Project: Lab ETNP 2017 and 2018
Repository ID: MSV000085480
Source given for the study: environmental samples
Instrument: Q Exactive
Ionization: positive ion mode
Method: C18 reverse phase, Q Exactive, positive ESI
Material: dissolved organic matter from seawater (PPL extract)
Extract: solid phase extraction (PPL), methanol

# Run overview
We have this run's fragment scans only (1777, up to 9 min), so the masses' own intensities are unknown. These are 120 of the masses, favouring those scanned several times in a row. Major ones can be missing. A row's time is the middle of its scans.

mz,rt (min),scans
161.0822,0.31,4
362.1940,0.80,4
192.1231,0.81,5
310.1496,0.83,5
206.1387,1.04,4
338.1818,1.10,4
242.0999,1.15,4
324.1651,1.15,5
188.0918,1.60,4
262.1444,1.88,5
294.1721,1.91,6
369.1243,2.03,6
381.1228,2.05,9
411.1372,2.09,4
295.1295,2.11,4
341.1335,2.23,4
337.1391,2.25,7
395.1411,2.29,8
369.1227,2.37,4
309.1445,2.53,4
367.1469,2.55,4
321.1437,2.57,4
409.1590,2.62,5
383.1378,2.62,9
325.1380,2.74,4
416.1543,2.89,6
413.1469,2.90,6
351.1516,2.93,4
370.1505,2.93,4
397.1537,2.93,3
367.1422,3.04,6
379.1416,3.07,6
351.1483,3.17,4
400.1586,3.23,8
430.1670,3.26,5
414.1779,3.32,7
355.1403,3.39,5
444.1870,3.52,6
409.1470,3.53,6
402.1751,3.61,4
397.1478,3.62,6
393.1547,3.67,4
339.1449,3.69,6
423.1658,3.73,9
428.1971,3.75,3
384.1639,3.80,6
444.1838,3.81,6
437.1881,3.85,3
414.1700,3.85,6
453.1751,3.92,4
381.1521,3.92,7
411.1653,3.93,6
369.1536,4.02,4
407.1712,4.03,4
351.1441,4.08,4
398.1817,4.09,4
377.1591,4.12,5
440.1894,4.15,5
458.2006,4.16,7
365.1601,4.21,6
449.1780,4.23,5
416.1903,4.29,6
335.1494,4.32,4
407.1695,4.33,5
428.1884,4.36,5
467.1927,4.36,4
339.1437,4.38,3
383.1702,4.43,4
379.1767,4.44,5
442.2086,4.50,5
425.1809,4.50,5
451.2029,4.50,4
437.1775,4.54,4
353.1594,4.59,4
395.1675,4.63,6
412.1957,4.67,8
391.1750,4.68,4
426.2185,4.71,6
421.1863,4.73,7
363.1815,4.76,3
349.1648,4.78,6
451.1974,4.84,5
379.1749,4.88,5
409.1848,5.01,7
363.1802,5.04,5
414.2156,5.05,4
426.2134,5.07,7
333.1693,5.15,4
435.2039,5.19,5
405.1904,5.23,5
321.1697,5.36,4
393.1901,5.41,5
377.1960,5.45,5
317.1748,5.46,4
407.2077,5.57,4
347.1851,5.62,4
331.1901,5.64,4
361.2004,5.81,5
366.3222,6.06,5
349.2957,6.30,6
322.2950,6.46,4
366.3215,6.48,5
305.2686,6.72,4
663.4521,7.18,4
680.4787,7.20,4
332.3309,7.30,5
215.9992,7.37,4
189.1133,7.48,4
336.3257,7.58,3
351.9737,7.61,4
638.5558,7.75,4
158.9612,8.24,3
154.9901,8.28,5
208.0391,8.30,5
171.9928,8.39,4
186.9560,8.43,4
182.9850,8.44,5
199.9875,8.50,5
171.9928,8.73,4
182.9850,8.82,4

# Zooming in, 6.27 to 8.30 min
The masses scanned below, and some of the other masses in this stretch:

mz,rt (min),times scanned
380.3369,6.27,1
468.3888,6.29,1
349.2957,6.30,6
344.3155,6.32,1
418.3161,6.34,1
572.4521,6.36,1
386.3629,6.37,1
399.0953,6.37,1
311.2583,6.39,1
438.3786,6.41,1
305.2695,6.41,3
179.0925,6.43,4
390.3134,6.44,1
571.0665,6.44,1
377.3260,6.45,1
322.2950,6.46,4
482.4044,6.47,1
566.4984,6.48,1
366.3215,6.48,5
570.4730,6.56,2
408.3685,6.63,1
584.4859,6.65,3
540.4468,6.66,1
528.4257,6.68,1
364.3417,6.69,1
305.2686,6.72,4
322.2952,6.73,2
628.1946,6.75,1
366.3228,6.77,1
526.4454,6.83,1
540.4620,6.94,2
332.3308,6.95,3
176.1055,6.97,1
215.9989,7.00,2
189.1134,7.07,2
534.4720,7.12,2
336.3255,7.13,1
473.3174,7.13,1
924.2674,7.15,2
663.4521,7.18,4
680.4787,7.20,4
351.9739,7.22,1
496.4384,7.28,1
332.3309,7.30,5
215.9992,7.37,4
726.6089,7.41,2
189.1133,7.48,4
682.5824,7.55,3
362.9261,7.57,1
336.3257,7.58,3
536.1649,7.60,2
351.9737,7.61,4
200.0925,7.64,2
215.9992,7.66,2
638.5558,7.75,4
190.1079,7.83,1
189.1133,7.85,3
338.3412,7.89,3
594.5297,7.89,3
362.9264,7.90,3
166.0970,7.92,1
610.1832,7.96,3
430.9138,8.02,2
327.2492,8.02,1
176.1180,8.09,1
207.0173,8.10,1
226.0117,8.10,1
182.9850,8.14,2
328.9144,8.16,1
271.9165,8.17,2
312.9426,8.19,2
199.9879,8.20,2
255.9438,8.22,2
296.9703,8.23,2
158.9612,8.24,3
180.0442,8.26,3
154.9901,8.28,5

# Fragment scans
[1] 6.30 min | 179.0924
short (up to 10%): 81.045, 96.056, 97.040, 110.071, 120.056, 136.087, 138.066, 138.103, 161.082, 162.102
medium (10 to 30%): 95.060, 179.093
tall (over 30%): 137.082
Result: Ion C8H11N4O+, likely [M+H]+ of C8H10N4O; structure open.
Peak assignments: 179.093 precursor | 161.082 C8H9N4+ (loss of H2O) | 138.066 C6H8N3O+ (loss of C2H3N) | 137.082 C6H9N4+ (loss of C2H2O) | 120.056 C6H6N3+ (loss of C2H5NO) | 110.071 C5H8N3+ (loss of C3H3NO) | 97.040 C4H5N2O+ (loss of C4H6N2) | 96.056 C4H6N3+ (loss of C4H5NO) | 95.060 C5H7N2+ (loss of C3H4N2O)
Possible structures for C8H10N4O [M+H]+ (probability): N-[(Z)-1-pyrazin-2-ylethylideneamino]acetamide, CC(=O)NN=C(C)c1cnccn1, p=0.11 | not listed, p=0.89

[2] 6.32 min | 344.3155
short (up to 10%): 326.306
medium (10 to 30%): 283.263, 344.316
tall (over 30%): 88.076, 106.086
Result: Likely N,N-bis(2-hydroxyethyl)hexadecanamide, CCCCCCCCCCCCCCCC(=O)N(CCO)CCO or a close isomer (C20H41NO3, [M+H]+). Class: Fatty Acyls.
Peak assignments: 344.316 precursor | 283.263 C18H35O2+ (loss of C2H7NO) | 106.086 C4H12NO2+ | 88.076 C4H10NO+

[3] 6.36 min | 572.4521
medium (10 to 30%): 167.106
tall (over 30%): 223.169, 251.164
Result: Best ion formula, uncertain: C29H64NO9+. What was isolated is the M+2 isotope of that ion.

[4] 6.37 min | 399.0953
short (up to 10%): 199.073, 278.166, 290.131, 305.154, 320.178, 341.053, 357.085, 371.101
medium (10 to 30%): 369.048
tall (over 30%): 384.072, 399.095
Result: Tentative formulas, best first: C22H24BrO2+, score 0.70; C17H20ClN2O7+, score 0.10. Under C22H24BrO2+: peaks explained: 369.048 C20H18BrO2+, 357.085 C20H22BrO+, 341.053 C19H18BrO+. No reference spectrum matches.

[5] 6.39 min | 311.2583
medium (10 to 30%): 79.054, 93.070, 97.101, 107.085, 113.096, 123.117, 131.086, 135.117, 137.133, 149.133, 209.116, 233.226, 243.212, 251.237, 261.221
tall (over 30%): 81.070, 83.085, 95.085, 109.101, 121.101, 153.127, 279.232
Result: Probably FA 18:2;O methyl ester, C19H34O3, as [M+H]+.
Peak assignments: 279.232 C18H31O2+ (loss of CH4O) | 261.221 C18H29O+ | 251.237 C17H31O+ (loss of C2H4O2) | 233.226 C17H29+ (loss of C2H6O3) | 153.127 C10H17O+ (loss of C9H18O2) | 149.133 C11H17+ (loss of C8H18O3) | 137.133 C10H17+ (loss of C9H18O3) | 135.117 C10H15+ (loss of C9H20O3) | 131.086 C10H11+ | 123.117 C9H15+ (loss of C10H20O3) | 121.101 C9H13+ (loss of C10H22O3) | 113.096 C7H13O+ (loss of C12H22O2) | 109.101 C8H13+ | 107.085 C8H11+ | 97.101 C7H13+ | 95.085 C7H11+ | 93.070 C7H9+ | 83.085 C6H11+ | 81.070 C6H9+ | 79.054 C6H7+

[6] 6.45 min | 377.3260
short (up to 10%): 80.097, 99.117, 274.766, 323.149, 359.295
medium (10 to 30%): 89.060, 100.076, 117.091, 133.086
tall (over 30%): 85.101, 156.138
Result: Composition C21H45O5+; not identified further. This ion alone may not settle the call. Some main peaks are unassigned, so the spectrum may be mixed.

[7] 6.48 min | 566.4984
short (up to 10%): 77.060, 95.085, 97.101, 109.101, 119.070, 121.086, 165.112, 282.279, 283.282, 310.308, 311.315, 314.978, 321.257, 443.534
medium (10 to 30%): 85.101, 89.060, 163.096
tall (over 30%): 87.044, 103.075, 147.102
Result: Low-mass fragments fit 147.102 C7H15O3+, 119.070 C5H11O3+, 103.075 C5H11O2+, 97.101 C7H13+, 89.060 C4H9O2+, 87.044 C4H7O2+, 85.101 C6H13+. No confident formula. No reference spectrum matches.

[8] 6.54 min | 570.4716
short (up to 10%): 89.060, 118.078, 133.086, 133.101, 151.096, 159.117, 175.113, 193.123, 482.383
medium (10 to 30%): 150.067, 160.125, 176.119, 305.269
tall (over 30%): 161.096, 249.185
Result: Best ion formula, uncertain: C33H64NO6+. A better scan would help confirm this.
Peak assignments: 305.269 C17H37O4+ | 249.185 C16H25O2+ | 176.119 C12H16O+• | 161.096 C11H13O+ | 160.125 C12H16+• | 151.096 C6H15O4+ | 150.067 C9H10O2+• | 133.101 C10H13+

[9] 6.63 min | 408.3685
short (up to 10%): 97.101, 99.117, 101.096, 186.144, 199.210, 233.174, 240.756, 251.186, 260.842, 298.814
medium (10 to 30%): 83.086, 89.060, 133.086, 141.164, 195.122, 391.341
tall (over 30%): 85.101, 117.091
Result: Ion C22H50NO5+, likely [M+NH4]+ of C22H46O5; structure open.
Peak assignments: 391.341 C22H47O5+ (loss of NH3) | 251.186 C12H27O5+ (loss of C10H23N) | 195.122 C8H19O5+ | 141.164 C10H21+ | 117.091 C6H13O2+ | 101.096 C6H13O+ | 99.117 C7H15+ | 97.101 C7H13+ | 85.101 C6H13+ | 83.086 C6H11+
Possible structures for C22H46O5 [M+NH4]+ (probability): CCCCCCCCCCOCC(C)OCC(C)OCC(C)OCC(C)O, p=0.25 | 2-[2-[2-(2-tetradecoxyethoxy)ethoxy]ethoxy]ethanol, CCCCCCCCCCCCCCOCCOCCOCCOCCO, p=0.14 | 1-[2-[2-[2-(2-butoxyethoxy)ethoxy]ethoxy]ethoxy]decane, CCCCCCCCCCOCCOCCOCCOCCOCCCC, p=0.10 | not listed, p=0.51

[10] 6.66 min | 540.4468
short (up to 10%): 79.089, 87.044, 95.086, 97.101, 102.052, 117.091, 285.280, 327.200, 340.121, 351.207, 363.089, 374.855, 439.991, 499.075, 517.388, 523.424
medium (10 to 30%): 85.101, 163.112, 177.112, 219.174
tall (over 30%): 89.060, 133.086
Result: Ion C28H62NO8+, likely [M+NH4]+ of C28H58O8; structure open. Class: Organooxygen compounds.
Peak assignments: 285.280 C18H37O2+ | 219.174 C15H23O+ | 163.112 C11H15O+ | 117.091 C6H13O2+ | 97.101 C7H13+ | 95.086 C7H11+ | 87.044 C4H7O2+ | 85.101 C6H13+
Possible structures for C28H58O8 [M+NH4]+ (probability): CCCCCCCCCCCCCCOCCOCCOCCOCCOCCOCCOCCO, p=0.52 | not listed, p=0.48

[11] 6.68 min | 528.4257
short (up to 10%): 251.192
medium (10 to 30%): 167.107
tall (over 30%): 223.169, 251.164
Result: Level 4: C30H58NO6+.
Peak assignments: 251.164 C15H23O3+ | 223.169 C14H23O2+ | 167.107 C10H15O2+

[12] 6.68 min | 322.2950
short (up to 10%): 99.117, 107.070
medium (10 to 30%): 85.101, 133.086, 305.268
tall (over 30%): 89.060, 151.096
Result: [M+NH4]+ of C17H36O4; a weak lead is 2-[2-(2-undecoxyethoxy)ethoxy]ethanol, CCCCCCCCCCCOCCOCCOCCO or something close to it. Class: Organooxygen compounds.
Peak assignments: 305.268 C17H37O4+ (loss of NH3) | 151.096 C6H15O4+ (loss of C11H25N) | 107.070 C4H11O3+ | 85.101 C6H13+

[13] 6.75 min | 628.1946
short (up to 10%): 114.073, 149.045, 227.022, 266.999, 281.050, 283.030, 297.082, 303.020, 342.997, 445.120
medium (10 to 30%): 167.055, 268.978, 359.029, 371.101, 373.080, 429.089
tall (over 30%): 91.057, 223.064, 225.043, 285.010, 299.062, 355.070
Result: Reads as siloxane background ion.

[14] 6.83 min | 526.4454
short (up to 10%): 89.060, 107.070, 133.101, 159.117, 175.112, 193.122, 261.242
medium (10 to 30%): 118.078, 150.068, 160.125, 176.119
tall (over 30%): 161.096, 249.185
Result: Best ion formula, uncertain: C31H60NO5+. A better scan would help confirm this.
Peak assignments: 261.242 C15H33O3+ | 249.185 C16H25O2+ | 176.119 C12H16O+• | 161.096 C11H13O+ | 160.125 C12H16+• | 150.068 C9H10O2+• | 133.101 C10H13+ | 118.078 C9H10+•

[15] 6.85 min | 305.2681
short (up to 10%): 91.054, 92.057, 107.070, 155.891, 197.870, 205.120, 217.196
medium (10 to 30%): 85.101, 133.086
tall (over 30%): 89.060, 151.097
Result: Comes out with scan 12, and together they fit one molecule, C17H36O4, as [M+NH4]+ there and [M+H]+ here. [M+H]+ of C17H36O4; a weak lead is 2-[2-(2-undecoxyethoxy)ethoxy]ethanol, CCCCCCCCCCCOCCOCCOCCO or something close to it. Class: Organooxygen compounds.
Peak assignments: 151.097 C6H15O4+ (loss of C11H22) | 107.070 C4H11O3+ (loss of C13H26O) | 91.054 C7H7+ | 85.101 C6H13+
Possible structures for C17H36O4 [M+H]+ (probability): 2-[2-(2-undecoxyethoxy)ethoxy]ethanol, CCCCCCCCCCCOCCOCCOCCO, p=0.45 | 2-[2-[2-(8-methyldecoxy)ethoxy]ethoxy]ethanol, CCC(C)CCCCCCCOCCOCCOCCO, p=0.04 | 2-[2-[2-(2-methyldecoxy)ethoxy]ethoxy]ethanol, CCCCCCCCC(C)COCCOCCOCCO, p=0.03 | not listed, p=0.48

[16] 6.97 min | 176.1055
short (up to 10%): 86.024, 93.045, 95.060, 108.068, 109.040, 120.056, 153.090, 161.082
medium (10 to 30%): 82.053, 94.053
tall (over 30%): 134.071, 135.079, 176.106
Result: Low-mass fragments fit 134.071 C7H8N3+. No confident formula. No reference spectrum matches.

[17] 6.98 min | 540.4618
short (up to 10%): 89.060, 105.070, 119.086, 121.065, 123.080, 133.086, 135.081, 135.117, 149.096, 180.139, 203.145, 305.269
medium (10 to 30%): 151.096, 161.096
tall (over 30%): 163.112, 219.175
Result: Best ion formula, uncertain: C32H62NO5+.
Peak assignments: 305.269 C17H37O4+ | 219.175 C15H23O+ | 180.139 C11H18NO+ | 163.112 C11H15O+ | 161.096 C11H13O+ | 151.096 C6H15O4+ | 135.117 C10H15+ | 135.081 C9H11O+ | 123.080 C8H11O+ | 119.086 C9H11+
Possible structures for C32H58O5 [M+NH4]+ (probability): CCCCCCCCCCCOCCOCCOCCOCc1cc(C(C)(C)C)c(O)c(C(C)(C)C)c1 (in silico), p=0.13 | not listed, p=0.87

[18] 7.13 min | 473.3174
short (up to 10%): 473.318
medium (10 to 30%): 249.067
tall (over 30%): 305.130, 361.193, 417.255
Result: Ion C29H46O3P+, likely [M+H]+ of C29H45O3P; structure open. Class: Benzene and substituted derivatives.
Peak assignments: 473.318 precursor | 417.255 C25H38O3P+ (loss of C4H8) | 361.193 C21H30O3P+ (loss of C8H16) | 305.130 C17H22O3P+ (loss of C12H24) | 249.067 C13H14O3P+
Possible structures for C29H45O3P [M+H]+ (probability): CC(C)(C)c1ccc(OP(C)(=O)Oc2ccc(C(C)(C)C)cc2C(C)(C)C)c(C(C)(C)C)c1, p=0.25 | bis(2,4-ditert-butylphenyl) methyl phosphite, COP(Oc1ccc(C(C)(C)C)cc1C(C)(C)C)Oc1ccc(C(C)(C)C)cc1C(C)(C)C, p=0.14 | Cc1cc(C(C)(C)C)c(OP(O)Oc2ccc(C(C)(C)C)cc2C(C)(C)C)c(C(C)(C)C)c1, p=0.11 | not listed, p=0.50

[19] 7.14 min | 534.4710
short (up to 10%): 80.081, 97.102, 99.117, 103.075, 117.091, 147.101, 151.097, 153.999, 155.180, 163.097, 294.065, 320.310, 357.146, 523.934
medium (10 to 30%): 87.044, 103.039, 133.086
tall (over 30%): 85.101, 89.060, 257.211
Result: Low-mass fragments fit 163.097 C7H15O4+, 151.097 C6H15O4+, 133.086 C6H13O3+, 117.091 C6H13O2+, 103.075 C5H11O2+, 103.039 C4H7O3+, 97.102 C7H13+, 89.060 C4H9O2+, 87.044 C4H7O2+, 85.101 C6H13+. Tentative formulas, best first: C30H64NO6+, score 0.24. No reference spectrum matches.

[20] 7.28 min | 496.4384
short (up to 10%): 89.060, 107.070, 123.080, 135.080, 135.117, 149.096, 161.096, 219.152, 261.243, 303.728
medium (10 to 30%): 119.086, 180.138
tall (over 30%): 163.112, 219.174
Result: Low-mass fragments fit 163.112 C11H15O+, 123.080 C8H11O+, 119.086 C9H11+. No confident formula. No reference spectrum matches.

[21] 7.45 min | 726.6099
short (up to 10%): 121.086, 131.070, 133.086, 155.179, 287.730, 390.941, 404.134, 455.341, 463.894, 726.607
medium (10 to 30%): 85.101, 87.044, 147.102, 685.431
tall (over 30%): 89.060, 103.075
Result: Best ion formula, uncertain: C39H84NO10+.
Peak assignments: 726.607 precursor | 155.179 C11H23+ | 147.102 C7H15O3+ | 131.070 C6H11O3+ | 121.086 C5H13O3+ | 103.075 C5H11O2+ | 87.044 C4H7O2+ | 85.101 C6H13+
Possible structures for C39H80O10 [M+NH4]+ (probability): CCCCCCCCCCCCCCCCCCCCOCCOCCOCCOCCOCCOCCOCCOCCOCCOC (in silico), p=0.10 | CCCCCCCCCCCCCCCCCCOCC(C)OCC(C)OCC(C)OCCOCCOCCOCCOCCOCCO (in silico), p=0.03 | not listed, p=0.87

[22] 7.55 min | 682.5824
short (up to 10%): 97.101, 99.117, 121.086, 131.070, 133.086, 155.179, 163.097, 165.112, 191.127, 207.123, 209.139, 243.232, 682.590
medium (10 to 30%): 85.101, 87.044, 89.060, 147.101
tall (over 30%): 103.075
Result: Ion C37H80NO9+, likely [M+NH4]+ of C37H76O9; structure open.
Peak assignments: 682.590 precursor | 163.097 C7H15O4+ | 147.101 C7H15O3+ | 121.086 C5H13O3+ | 103.075 C5H11O2+ | 87.044 C4H7O2+ | 85.101 C6H13+

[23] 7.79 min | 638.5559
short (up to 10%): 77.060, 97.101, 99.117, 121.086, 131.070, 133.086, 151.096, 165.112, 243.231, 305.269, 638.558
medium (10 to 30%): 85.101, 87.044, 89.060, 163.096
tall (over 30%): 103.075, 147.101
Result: Ion C35H76NO8+, likely [M+NH4]+ of C35H72O8; structure open.
Peak assignments: 638.558 precursor | 243.231 C15H31O2+ | 163.096 C7H15O4+ | 147.101 C7H15O3+ | 131.070 C6H11O3+ | 121.086 C5H13O3+ | 103.075 C5H11O2+ | 97.101 C7H13+ | 87.044 C4H7O2+ | 85.101 C6H13+
Possible structures for C35H72O8 [M+NH4]+ (probability): CCCCCCCCCCCCCCCCCCCCOCCOCCOCCOCCOCCOCCOCCOC (in silico), p=0.07 | CCCCCCCCCCCOCCOCCOCCOCOCCOCCOCCOCCCCCCCCCCC (in silico), p=0.03 | not listed, p=0.90

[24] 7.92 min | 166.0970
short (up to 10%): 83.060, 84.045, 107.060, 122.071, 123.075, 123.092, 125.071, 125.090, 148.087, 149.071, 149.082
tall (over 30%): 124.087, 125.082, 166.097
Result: Ion C8H12N3O+, likely [M+H]+ of C8H11N3O; structure open.
Peak assignments: 166.097 precursor | 148.087 C8H10N3+ (loss of H2O) | 125.071 C6H9N2O+ (loss of C2H3N) | 124.087 C6H10N3+ (loss of C2H2O) | 107.060 C6H7N2+ (loss of C2H5NO) | 83.060 C4H7N2+ (loss of C4H5NO)
Possible structures for C8H11N3O [M+H]+ (probability): N-(2,5-dimethylpyrimidin-4-yl)acetamide, CC(=O)Nc1nc(C)ncc1C (in silico), p=0.09 | CC(=O)Nc1cnc(C)nc1C (in silico), p=0.04 | CC(=O)Nc1nc(C)cnc1C (in silico), p=0.04 | not listed, p=0.83

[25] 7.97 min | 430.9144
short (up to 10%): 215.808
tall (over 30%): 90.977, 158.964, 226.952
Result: Reads as salt cluster ion.

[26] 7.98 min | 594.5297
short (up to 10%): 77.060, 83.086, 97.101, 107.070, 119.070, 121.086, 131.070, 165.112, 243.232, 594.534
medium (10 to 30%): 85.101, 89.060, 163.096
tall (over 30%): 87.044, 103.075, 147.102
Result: Ion C33H72NO7+, likely [M+NH4]+ of C33H68O7; structure open.
Peak assignments: 594.534 precursor | 165.112 C7H17O4+ | 163.096 C7H15O4+ | 147.102 C7H15O3+ | 121.086 C5H13O3+ | 119.070 C5H11O3+ | 103.075 C5H11O2+ | 97.101 C7H13+ | 87.044 C4H7O2+ | 85.101 C6H13+

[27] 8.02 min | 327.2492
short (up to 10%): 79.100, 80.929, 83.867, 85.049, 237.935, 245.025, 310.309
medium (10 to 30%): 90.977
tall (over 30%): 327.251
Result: Best ion formula, uncertain: C17H36NaO4+. This ion alone may not settle the call.

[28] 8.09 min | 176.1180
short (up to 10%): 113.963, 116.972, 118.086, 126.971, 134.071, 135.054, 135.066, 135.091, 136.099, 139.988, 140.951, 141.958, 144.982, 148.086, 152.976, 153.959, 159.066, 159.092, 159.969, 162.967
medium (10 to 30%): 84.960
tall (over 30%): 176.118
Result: Best ion formula, uncertain: C10H14N3+. The call may need more than this one scan.

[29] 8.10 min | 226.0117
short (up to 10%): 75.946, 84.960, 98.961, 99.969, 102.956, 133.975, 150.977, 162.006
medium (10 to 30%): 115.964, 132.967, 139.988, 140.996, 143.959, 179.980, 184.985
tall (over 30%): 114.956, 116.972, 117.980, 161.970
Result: Reads as inorganic or metal-containing ion.

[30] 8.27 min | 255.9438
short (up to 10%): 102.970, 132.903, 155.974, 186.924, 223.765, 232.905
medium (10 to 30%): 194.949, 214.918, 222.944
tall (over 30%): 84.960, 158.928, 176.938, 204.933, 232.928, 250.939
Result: Reads as inorganic or metal-containing ion.

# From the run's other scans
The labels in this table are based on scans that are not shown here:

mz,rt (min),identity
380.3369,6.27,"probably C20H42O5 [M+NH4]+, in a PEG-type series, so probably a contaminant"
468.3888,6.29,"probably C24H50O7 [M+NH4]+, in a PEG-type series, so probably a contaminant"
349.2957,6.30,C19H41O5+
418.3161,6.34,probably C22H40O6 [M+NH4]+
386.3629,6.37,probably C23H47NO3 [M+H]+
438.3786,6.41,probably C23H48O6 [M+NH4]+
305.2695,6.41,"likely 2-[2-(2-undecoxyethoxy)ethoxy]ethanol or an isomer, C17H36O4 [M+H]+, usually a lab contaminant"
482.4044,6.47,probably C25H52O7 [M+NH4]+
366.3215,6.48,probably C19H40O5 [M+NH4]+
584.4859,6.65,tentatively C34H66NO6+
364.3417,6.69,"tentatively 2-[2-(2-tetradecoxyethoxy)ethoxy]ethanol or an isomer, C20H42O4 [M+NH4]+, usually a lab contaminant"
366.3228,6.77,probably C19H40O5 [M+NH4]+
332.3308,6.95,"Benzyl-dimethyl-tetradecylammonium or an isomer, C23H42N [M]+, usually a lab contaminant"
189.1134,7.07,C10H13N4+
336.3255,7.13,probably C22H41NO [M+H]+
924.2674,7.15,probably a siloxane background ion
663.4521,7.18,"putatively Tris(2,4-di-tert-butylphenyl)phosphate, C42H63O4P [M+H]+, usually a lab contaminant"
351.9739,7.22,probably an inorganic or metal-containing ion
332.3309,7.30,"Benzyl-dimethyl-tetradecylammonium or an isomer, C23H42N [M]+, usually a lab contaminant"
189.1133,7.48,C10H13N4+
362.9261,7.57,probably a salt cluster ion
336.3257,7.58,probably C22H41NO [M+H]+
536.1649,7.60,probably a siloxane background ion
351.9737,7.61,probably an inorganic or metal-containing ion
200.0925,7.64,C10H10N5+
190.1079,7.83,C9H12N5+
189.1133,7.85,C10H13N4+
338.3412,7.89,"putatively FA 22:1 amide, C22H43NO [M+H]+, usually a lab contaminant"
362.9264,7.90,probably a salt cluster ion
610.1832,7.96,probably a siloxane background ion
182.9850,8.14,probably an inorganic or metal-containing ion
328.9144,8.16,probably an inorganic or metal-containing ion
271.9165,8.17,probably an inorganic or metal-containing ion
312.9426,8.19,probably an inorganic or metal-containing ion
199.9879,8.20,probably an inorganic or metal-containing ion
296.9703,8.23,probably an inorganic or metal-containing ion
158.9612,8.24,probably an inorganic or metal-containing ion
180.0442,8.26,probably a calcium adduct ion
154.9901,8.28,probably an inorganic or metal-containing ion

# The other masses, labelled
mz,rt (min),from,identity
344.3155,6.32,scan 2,"likely N,N-bis(2-hydroxyethyl)hexadecanamide or an isomer, C20H41NO3 [M+H]+, usually a lab contaminant"
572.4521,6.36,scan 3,perhaps an isotope peak of C29H64NO9+
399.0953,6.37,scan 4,unassigned
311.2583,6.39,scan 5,"likely FA 18:2;O methyl ester, C19H34O3 [M+H]+"
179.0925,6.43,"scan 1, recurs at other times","probably C8H10N4O [M+H]+ (perhaps background, or a peak's tail)"
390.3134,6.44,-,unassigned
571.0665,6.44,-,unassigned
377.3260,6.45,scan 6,probably C21H45O5+ (the spectrum may be mixed)
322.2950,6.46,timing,"probably [M+NH4]+ of the molecule that gives 305.2695 (likely 2-[2-(2-undecoxyethoxy)ethoxy]ethanol or an isomer), usually a lab contaminant"
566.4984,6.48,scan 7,unassigned
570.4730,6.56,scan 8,tentatively C33H64NO6+
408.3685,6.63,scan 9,"probably C22H46O5 [M+NH4]+, in a PEG-type series, so probably a contaminant"
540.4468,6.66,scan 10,"probably C28H58O8 [M+NH4]+, in a PEG-type series, so probably a contaminant"
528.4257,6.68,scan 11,C30H58NO6+
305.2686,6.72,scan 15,"tentatively 2-[2-(2-undecoxyethoxy)ethoxy]ethanol or an isomer, C17H36O4 [M+H]+, usually a lab contaminant"
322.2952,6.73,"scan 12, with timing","probably [M+NH4]+ of the molecule that gives 305.2686 (tentatively 2-[2-(2-undecoxyethoxy)ethoxy]ethanol or an isomer), usually a lab contaminant"
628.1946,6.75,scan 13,probably a siloxane background ion
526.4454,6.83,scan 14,tentatively C31H60NO5+
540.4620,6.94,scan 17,tentatively C32H62NO5+
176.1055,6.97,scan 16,unassigned
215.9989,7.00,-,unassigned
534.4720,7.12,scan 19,unassigned
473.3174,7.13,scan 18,probably C29H45O3P [M+H]+
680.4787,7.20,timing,"probably [M+NH4]+ of the molecule that gives 663.4521 (putatively Tris(2,4-di-tert-butylphenyl)phosphate), usually a lab contaminant"
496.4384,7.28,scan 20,unassigned
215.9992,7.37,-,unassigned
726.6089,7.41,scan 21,tentatively C39H84NO10+
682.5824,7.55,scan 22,probably C37H76O9 [M+NH4]+
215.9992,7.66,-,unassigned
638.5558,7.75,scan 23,probably C35H72O8 [M+NH4]+
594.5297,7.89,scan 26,probably C33H68O7 [M+NH4]+
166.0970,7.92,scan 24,probably C8H11N3O [M+H]+
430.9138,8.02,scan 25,probably a salt cluster ion
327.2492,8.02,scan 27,tentatively C17H36NaO4+
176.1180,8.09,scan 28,tentatively C10H14N3+
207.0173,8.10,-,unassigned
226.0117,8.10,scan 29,probably an inorganic or metal-containing ion
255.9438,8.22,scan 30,probably an inorganic or metal-containing ion

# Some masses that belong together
- At 6.41 min, 2 masses probably come from one molecule, likely 2-[2-(2-undecoxyethoxy)ethoxy]ethanol or an isomer (C17H36O4), usually a lab contaminant: 305.2695 [M+H]+ and 322.2950 [M+NH4]+.
- At 6.72 min, 2 masses probably come from one molecule, tentatively 2-[2-(2-undecoxyethoxy)ethoxy]ethanol or an isomer (C17H36O4), usually a lab contaminant: 305.2686 [M+H]+ and 322.2952 [M+NH4]+.
- At 7.18 min, 2 masses probably come from one molecule, putatively Tris(2,4-di-tert-butylphenyl)phosphate (C42H63O4P), usually a lab contaminant: 663.4521 [M+H]+ and 680.4787 [M+NH4]+.